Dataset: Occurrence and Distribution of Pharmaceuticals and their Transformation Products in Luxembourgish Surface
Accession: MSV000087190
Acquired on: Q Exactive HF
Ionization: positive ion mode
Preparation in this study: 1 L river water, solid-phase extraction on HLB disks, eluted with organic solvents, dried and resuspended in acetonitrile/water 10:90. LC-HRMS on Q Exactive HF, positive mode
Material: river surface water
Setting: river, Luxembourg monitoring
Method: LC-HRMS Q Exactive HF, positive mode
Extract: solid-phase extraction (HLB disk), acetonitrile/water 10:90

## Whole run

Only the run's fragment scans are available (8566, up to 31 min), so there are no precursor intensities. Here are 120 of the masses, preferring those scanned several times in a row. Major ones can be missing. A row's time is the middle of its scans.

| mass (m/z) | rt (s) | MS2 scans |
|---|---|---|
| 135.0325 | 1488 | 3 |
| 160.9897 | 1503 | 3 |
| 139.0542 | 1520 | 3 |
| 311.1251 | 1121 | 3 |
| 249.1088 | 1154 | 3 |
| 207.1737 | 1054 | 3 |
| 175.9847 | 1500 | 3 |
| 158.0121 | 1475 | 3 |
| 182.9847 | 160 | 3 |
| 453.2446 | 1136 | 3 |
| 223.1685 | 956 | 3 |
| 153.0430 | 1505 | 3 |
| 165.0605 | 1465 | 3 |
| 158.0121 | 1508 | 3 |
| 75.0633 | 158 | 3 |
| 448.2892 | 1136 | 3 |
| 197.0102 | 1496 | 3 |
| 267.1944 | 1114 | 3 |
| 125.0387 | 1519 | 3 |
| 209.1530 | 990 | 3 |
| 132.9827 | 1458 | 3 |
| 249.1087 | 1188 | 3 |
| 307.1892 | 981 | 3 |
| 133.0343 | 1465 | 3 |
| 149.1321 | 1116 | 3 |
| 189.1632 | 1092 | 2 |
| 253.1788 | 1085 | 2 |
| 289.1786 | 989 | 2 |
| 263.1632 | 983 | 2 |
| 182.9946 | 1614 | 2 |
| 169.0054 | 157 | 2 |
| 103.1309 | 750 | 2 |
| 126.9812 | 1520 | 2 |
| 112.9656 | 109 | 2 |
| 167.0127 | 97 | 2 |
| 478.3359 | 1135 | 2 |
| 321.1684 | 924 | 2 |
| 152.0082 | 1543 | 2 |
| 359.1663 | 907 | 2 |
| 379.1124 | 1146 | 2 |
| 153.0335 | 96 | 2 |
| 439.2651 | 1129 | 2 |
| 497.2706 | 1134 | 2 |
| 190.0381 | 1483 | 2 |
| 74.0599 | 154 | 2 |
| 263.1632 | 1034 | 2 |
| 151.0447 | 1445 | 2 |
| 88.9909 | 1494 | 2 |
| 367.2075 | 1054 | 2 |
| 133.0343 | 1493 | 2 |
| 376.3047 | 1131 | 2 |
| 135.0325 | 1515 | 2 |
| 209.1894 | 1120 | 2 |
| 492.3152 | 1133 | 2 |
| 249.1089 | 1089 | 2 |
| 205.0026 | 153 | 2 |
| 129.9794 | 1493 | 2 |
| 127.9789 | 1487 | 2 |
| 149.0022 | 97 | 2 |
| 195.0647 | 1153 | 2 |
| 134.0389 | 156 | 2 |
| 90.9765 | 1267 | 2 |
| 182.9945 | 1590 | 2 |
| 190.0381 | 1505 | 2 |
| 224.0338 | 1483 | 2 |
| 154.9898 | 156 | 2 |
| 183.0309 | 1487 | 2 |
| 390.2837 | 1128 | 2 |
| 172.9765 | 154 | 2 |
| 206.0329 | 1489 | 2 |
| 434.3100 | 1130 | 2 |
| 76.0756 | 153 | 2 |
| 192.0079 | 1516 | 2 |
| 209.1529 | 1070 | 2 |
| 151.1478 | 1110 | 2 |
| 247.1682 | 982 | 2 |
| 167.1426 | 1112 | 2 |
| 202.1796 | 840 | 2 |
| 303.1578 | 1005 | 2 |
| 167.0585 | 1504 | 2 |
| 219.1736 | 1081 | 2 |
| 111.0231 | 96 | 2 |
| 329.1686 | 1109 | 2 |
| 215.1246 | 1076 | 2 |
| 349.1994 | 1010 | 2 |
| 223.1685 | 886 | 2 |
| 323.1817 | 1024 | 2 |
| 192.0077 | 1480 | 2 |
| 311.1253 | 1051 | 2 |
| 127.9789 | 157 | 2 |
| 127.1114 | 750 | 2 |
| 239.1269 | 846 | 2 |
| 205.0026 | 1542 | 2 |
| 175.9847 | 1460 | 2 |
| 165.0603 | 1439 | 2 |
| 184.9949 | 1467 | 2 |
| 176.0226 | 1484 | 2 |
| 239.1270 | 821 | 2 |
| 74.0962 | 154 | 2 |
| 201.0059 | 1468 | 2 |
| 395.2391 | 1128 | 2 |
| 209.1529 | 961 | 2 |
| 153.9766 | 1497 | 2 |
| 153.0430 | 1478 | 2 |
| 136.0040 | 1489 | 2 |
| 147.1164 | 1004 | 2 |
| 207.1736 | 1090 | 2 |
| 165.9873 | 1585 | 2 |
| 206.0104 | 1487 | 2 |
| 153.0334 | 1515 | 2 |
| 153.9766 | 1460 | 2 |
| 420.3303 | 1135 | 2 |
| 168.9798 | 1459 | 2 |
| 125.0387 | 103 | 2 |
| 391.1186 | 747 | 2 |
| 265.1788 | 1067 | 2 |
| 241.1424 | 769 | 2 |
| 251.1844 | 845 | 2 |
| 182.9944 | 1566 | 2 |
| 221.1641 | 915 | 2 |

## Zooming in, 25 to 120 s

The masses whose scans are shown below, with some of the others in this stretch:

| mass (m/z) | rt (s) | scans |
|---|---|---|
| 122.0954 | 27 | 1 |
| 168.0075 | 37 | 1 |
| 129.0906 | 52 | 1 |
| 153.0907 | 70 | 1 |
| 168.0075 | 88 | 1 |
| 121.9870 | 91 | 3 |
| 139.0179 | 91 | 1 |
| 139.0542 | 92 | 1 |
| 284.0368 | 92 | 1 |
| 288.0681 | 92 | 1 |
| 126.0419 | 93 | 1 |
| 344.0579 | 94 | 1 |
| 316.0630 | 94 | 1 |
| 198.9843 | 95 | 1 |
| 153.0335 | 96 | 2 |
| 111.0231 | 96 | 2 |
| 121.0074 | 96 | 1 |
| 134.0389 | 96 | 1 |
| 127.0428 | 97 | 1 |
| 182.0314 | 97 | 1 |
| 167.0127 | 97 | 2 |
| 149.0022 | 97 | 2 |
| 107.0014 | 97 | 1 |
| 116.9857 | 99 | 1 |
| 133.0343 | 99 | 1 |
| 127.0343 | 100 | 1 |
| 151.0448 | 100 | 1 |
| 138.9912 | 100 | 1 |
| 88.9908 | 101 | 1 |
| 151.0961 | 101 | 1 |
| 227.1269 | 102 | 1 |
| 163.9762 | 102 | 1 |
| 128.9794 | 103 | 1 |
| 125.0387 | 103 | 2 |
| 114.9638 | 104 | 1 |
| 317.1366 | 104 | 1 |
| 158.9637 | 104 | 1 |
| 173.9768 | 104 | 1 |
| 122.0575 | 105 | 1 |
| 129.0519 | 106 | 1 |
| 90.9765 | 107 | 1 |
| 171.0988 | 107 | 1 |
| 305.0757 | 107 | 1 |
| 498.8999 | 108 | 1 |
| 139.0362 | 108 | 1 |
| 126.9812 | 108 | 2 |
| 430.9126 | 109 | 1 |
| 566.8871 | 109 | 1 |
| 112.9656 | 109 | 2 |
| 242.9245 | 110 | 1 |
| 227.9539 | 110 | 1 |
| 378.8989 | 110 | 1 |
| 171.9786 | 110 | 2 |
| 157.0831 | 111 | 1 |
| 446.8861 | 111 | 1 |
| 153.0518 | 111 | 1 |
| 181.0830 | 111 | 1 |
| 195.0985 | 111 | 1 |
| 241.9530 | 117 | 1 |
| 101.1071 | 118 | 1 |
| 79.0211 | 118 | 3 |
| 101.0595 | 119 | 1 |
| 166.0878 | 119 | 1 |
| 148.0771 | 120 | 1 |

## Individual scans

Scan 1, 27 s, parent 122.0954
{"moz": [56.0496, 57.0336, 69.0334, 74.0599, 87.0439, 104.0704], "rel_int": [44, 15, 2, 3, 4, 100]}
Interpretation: By mass alone: 56.0496 C3H6N+.

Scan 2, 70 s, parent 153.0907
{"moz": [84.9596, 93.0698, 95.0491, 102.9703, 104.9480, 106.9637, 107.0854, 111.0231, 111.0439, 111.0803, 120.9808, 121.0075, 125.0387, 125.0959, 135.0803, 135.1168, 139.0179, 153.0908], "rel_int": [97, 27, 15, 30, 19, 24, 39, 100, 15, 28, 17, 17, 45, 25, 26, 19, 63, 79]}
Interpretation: The ion is C9H13O2+.

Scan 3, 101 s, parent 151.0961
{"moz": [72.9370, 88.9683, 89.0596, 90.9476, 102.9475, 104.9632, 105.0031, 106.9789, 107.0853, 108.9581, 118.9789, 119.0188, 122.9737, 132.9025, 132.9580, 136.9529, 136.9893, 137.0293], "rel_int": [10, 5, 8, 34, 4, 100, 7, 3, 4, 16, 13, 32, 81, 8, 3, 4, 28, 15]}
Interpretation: Likely formula C6H14O4 ([M+H]+, ion C6H15O4+). Much of the strong signal is not assigned to this ion.

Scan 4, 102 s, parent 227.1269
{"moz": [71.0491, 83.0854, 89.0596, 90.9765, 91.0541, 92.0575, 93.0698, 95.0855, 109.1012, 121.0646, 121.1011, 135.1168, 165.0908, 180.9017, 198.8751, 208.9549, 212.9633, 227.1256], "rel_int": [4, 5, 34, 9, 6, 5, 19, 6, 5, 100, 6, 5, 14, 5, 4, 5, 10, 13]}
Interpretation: Likely formula C12H18O4 ([M+H]+, ion C12H19O4+). (p = 0.80).
Structure candidates for C12H18O4 [M+H]+, most likely first:
2-[2-(2-phenoxyethoxy)ethoxy]ethanol, OCCOCCOCCOc1ccccc1: 0.43
not listed: 0.57
Fragment ions:
227.1256 = C12H19O4+ precursor
165.0908 = C10H13O2+ loss of C2H6O2
135.1168 = C10H15+ loss of C2H4O4
121.1011 = C9H13+
121.0646 = C8H9O+
109.1012 = C8H13+
95.0855 = C7H11+
93.0698 = C7H9+
91.0541 = C7H7+
89.0596 = C4H9O2+
83.0854 = C6H11+

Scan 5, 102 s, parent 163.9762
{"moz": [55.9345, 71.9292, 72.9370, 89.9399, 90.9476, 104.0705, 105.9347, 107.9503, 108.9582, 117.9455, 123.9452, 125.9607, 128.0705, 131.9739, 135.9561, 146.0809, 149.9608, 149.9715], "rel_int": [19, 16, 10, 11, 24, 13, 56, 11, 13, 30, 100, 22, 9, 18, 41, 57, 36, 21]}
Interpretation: Likely inorganic or metal-containing ion. (p = 0.80)

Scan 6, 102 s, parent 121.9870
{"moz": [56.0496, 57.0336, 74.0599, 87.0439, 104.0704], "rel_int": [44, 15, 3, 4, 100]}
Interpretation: Likely inorganic or metal-containing ion. This scan alone may not settle the call. (p = 0.77)

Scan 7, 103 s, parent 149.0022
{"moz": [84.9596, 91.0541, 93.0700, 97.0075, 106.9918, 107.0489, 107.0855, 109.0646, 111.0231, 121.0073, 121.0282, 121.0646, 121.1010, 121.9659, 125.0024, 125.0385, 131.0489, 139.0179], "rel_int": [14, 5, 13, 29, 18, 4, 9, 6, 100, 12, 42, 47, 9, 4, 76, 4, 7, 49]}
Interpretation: Neutral losses: CO to 121.0073, C2H2O to 106.9918.

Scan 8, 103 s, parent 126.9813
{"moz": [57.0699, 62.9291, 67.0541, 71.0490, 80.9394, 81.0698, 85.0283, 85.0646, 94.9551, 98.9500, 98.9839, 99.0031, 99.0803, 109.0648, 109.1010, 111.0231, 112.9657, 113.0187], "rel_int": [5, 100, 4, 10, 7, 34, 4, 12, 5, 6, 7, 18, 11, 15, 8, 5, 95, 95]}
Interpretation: Probably not a sample metabolite as such: copper adduct ion, CuC2H8O2+. (p = 0.84)

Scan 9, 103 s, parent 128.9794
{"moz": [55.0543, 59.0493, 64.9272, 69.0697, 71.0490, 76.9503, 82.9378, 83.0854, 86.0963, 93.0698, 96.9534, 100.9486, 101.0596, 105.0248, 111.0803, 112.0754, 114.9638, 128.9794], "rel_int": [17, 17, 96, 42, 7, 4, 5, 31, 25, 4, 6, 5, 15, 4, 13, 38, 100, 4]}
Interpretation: Unknown.

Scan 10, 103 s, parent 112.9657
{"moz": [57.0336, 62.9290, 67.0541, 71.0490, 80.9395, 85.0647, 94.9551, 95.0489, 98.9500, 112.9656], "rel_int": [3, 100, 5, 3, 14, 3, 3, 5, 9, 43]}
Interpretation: Neutral losses: CH4O to 80.9395.

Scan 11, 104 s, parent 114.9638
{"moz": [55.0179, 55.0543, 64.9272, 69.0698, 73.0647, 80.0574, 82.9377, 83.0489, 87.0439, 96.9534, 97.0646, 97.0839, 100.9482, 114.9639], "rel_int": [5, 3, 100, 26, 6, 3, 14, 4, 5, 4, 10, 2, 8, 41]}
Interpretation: Neutral losses: CH4O to 82.9377.

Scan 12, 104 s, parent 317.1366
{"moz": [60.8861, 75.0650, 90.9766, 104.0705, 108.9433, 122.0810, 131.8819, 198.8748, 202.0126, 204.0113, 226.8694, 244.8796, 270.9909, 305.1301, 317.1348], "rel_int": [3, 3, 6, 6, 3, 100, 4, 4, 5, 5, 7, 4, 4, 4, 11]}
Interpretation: By mass alone: 122.0810 C4H12NO3+, 104.0705 C4H10NO2+.

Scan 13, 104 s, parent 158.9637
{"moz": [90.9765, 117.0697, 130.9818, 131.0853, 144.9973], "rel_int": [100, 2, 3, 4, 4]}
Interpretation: Likely salt cluster ion. (p = 0.80)

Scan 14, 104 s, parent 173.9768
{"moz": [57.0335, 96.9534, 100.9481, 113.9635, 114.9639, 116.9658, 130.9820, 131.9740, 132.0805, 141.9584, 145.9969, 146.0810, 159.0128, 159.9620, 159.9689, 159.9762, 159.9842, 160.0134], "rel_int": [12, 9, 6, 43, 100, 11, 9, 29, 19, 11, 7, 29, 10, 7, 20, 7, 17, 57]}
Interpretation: Likely inorganic or metal-containing ion. (p = 0.65)

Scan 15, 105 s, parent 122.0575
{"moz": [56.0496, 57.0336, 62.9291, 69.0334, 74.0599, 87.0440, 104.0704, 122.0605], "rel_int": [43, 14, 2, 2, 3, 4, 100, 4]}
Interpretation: Tentative composition C7H8NO+.

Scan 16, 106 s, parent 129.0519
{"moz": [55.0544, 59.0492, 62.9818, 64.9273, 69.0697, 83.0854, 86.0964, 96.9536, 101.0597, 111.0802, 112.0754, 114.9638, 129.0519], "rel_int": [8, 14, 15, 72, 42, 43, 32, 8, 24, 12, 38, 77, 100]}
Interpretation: By mass alone: 59.0492 C3H7O+.

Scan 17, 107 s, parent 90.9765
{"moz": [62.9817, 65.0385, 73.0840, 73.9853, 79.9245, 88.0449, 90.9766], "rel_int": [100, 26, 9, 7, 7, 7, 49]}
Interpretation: Neutral losses: CO to 62.9817.

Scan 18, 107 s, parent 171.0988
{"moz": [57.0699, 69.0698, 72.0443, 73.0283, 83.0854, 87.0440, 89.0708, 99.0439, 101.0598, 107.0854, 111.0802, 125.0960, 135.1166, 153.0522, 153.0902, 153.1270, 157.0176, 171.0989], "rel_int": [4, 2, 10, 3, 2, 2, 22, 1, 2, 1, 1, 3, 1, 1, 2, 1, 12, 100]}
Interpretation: By mass alone: 101.0598 C5H9O2+, 99.0439 C5H7O2+, 57.0699 C4H9+.

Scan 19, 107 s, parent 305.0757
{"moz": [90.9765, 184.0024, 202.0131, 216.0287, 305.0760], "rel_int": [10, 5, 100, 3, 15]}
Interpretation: Formula candidates: C14H13N2O6+, score 0.31; C12H15F2N2O3S+, score 0.08.

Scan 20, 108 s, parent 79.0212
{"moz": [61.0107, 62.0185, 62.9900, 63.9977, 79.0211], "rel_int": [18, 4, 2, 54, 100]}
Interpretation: Best structure, with high confidence: Dimethyl sulfoxide, C[S+](C)[O-] (C2H6OS, [M+H]+). (p = 0.90).
Structure candidates for C2H6OS [M+H]+, most likely first:
Dimethyl sulfoxide, C[S+](C)[O-]: 0.90
not listed: 0.10
Fragment ions:
79.0211 = C2H7OS+ precursor
61.0107 = C2H5S+ loss of H2O

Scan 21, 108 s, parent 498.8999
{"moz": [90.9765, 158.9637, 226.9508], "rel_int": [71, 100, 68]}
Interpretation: Likely salt cluster ion. (p = 0.96)

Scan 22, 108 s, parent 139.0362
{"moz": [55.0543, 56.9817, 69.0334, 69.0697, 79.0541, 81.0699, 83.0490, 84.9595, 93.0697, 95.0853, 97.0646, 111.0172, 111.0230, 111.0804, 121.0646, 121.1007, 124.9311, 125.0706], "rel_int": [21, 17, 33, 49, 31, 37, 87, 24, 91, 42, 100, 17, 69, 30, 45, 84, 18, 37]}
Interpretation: The ion is C5H8NaO3+. Another ion of the same compound would help confirm this.

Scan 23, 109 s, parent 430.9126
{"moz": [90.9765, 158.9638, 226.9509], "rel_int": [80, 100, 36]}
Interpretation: Likely salt cluster ion. (p = 0.84)

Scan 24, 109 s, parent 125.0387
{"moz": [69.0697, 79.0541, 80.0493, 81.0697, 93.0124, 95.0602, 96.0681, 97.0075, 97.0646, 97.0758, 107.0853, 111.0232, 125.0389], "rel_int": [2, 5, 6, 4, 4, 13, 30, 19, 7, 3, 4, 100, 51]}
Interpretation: Probably not a sample metabolite as such: aluminium adduct ion, AlC2H10O4+. This scan alone may not settle the call. (p = 0.84)

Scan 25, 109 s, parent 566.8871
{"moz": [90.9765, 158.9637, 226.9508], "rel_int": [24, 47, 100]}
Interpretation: Likely salt cluster ion. (p = 0.80)

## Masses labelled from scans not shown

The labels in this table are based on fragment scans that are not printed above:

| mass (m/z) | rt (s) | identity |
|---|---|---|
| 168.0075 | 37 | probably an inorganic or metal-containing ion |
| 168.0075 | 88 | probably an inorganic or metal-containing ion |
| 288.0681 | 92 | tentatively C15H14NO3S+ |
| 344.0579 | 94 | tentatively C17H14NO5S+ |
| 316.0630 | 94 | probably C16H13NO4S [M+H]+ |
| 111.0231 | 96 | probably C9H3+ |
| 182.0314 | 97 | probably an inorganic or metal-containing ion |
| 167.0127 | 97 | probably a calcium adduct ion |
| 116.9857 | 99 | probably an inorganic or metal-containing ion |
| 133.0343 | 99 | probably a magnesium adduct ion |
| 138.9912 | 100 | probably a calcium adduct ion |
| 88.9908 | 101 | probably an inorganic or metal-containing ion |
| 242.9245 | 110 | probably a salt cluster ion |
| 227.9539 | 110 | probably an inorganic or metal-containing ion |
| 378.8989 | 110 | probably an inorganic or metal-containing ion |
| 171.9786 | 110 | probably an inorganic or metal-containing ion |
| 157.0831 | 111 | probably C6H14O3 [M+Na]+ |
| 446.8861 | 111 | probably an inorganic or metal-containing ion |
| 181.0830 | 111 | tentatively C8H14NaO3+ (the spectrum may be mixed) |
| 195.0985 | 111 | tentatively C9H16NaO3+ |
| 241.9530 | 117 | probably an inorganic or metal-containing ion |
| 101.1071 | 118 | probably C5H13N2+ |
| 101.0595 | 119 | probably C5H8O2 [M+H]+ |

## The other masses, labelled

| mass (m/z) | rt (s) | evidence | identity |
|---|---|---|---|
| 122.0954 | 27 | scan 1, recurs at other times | unknown (perhaps background, or a peak's tail) |
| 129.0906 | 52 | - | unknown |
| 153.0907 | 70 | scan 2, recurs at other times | probably C9H13O2+ (perhaps background, or a peak's tail) |
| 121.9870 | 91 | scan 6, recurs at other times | probably an inorganic or metal-containing ion (perhaps background, or a peak's tail) |
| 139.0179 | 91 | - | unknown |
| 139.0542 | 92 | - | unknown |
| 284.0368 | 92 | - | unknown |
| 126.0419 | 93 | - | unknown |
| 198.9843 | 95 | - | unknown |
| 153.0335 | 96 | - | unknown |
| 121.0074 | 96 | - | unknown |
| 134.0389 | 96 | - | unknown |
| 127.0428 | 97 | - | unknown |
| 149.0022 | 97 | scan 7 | unknown |
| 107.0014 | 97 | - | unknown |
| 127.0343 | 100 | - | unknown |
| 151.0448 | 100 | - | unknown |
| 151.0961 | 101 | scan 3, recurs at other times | probably C6H14O4 [M+H]+ (the spectrum may be mixed) (perhaps background, or a peak's tail) |
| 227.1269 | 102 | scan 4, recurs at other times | probably C12H18O4 [M+H]+ (perhaps background, or a peak's tail) |
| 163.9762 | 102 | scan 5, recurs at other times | probably an inorganic or metal-containing ion (perhaps background, or a peak's tail) |
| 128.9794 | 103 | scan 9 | unknown |
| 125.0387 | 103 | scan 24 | probably an aluminium adduct ion |
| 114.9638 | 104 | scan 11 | unknown |
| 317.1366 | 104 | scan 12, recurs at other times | unknown (perhaps background, or a peak's tail) |
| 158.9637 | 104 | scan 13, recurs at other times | probably a salt cluster ion (perhaps background, or a peak's tail) |
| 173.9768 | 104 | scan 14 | probably an inorganic or metal-containing ion |
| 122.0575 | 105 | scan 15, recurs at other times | tentatively C7H8NO+ (perhaps background, or a peak's tail) |
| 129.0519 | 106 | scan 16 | unknown |
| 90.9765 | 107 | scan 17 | unknown |
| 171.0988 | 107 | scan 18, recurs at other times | unknown (perhaps background, or a peak's tail) |
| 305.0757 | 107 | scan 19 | unknown |
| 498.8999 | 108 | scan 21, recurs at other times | probably a salt cluster ion (perhaps background, or a peak's tail) |
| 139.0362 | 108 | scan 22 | probably C5H8NaO3+ |
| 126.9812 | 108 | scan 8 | probably a copper adduct ion |
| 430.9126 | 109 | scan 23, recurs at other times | probably a salt cluster ion (perhaps background, or a peak's tail) |
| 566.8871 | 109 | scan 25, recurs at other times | probably a salt cluster ion (perhaps background, or a peak's tail) |
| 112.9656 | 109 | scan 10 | unknown |
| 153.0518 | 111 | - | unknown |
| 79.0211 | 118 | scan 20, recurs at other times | Dimethyl sulfoxide, C2H6OS [M+H]+, usually a lab contaminant (perhaps background, or a peak's tail) |
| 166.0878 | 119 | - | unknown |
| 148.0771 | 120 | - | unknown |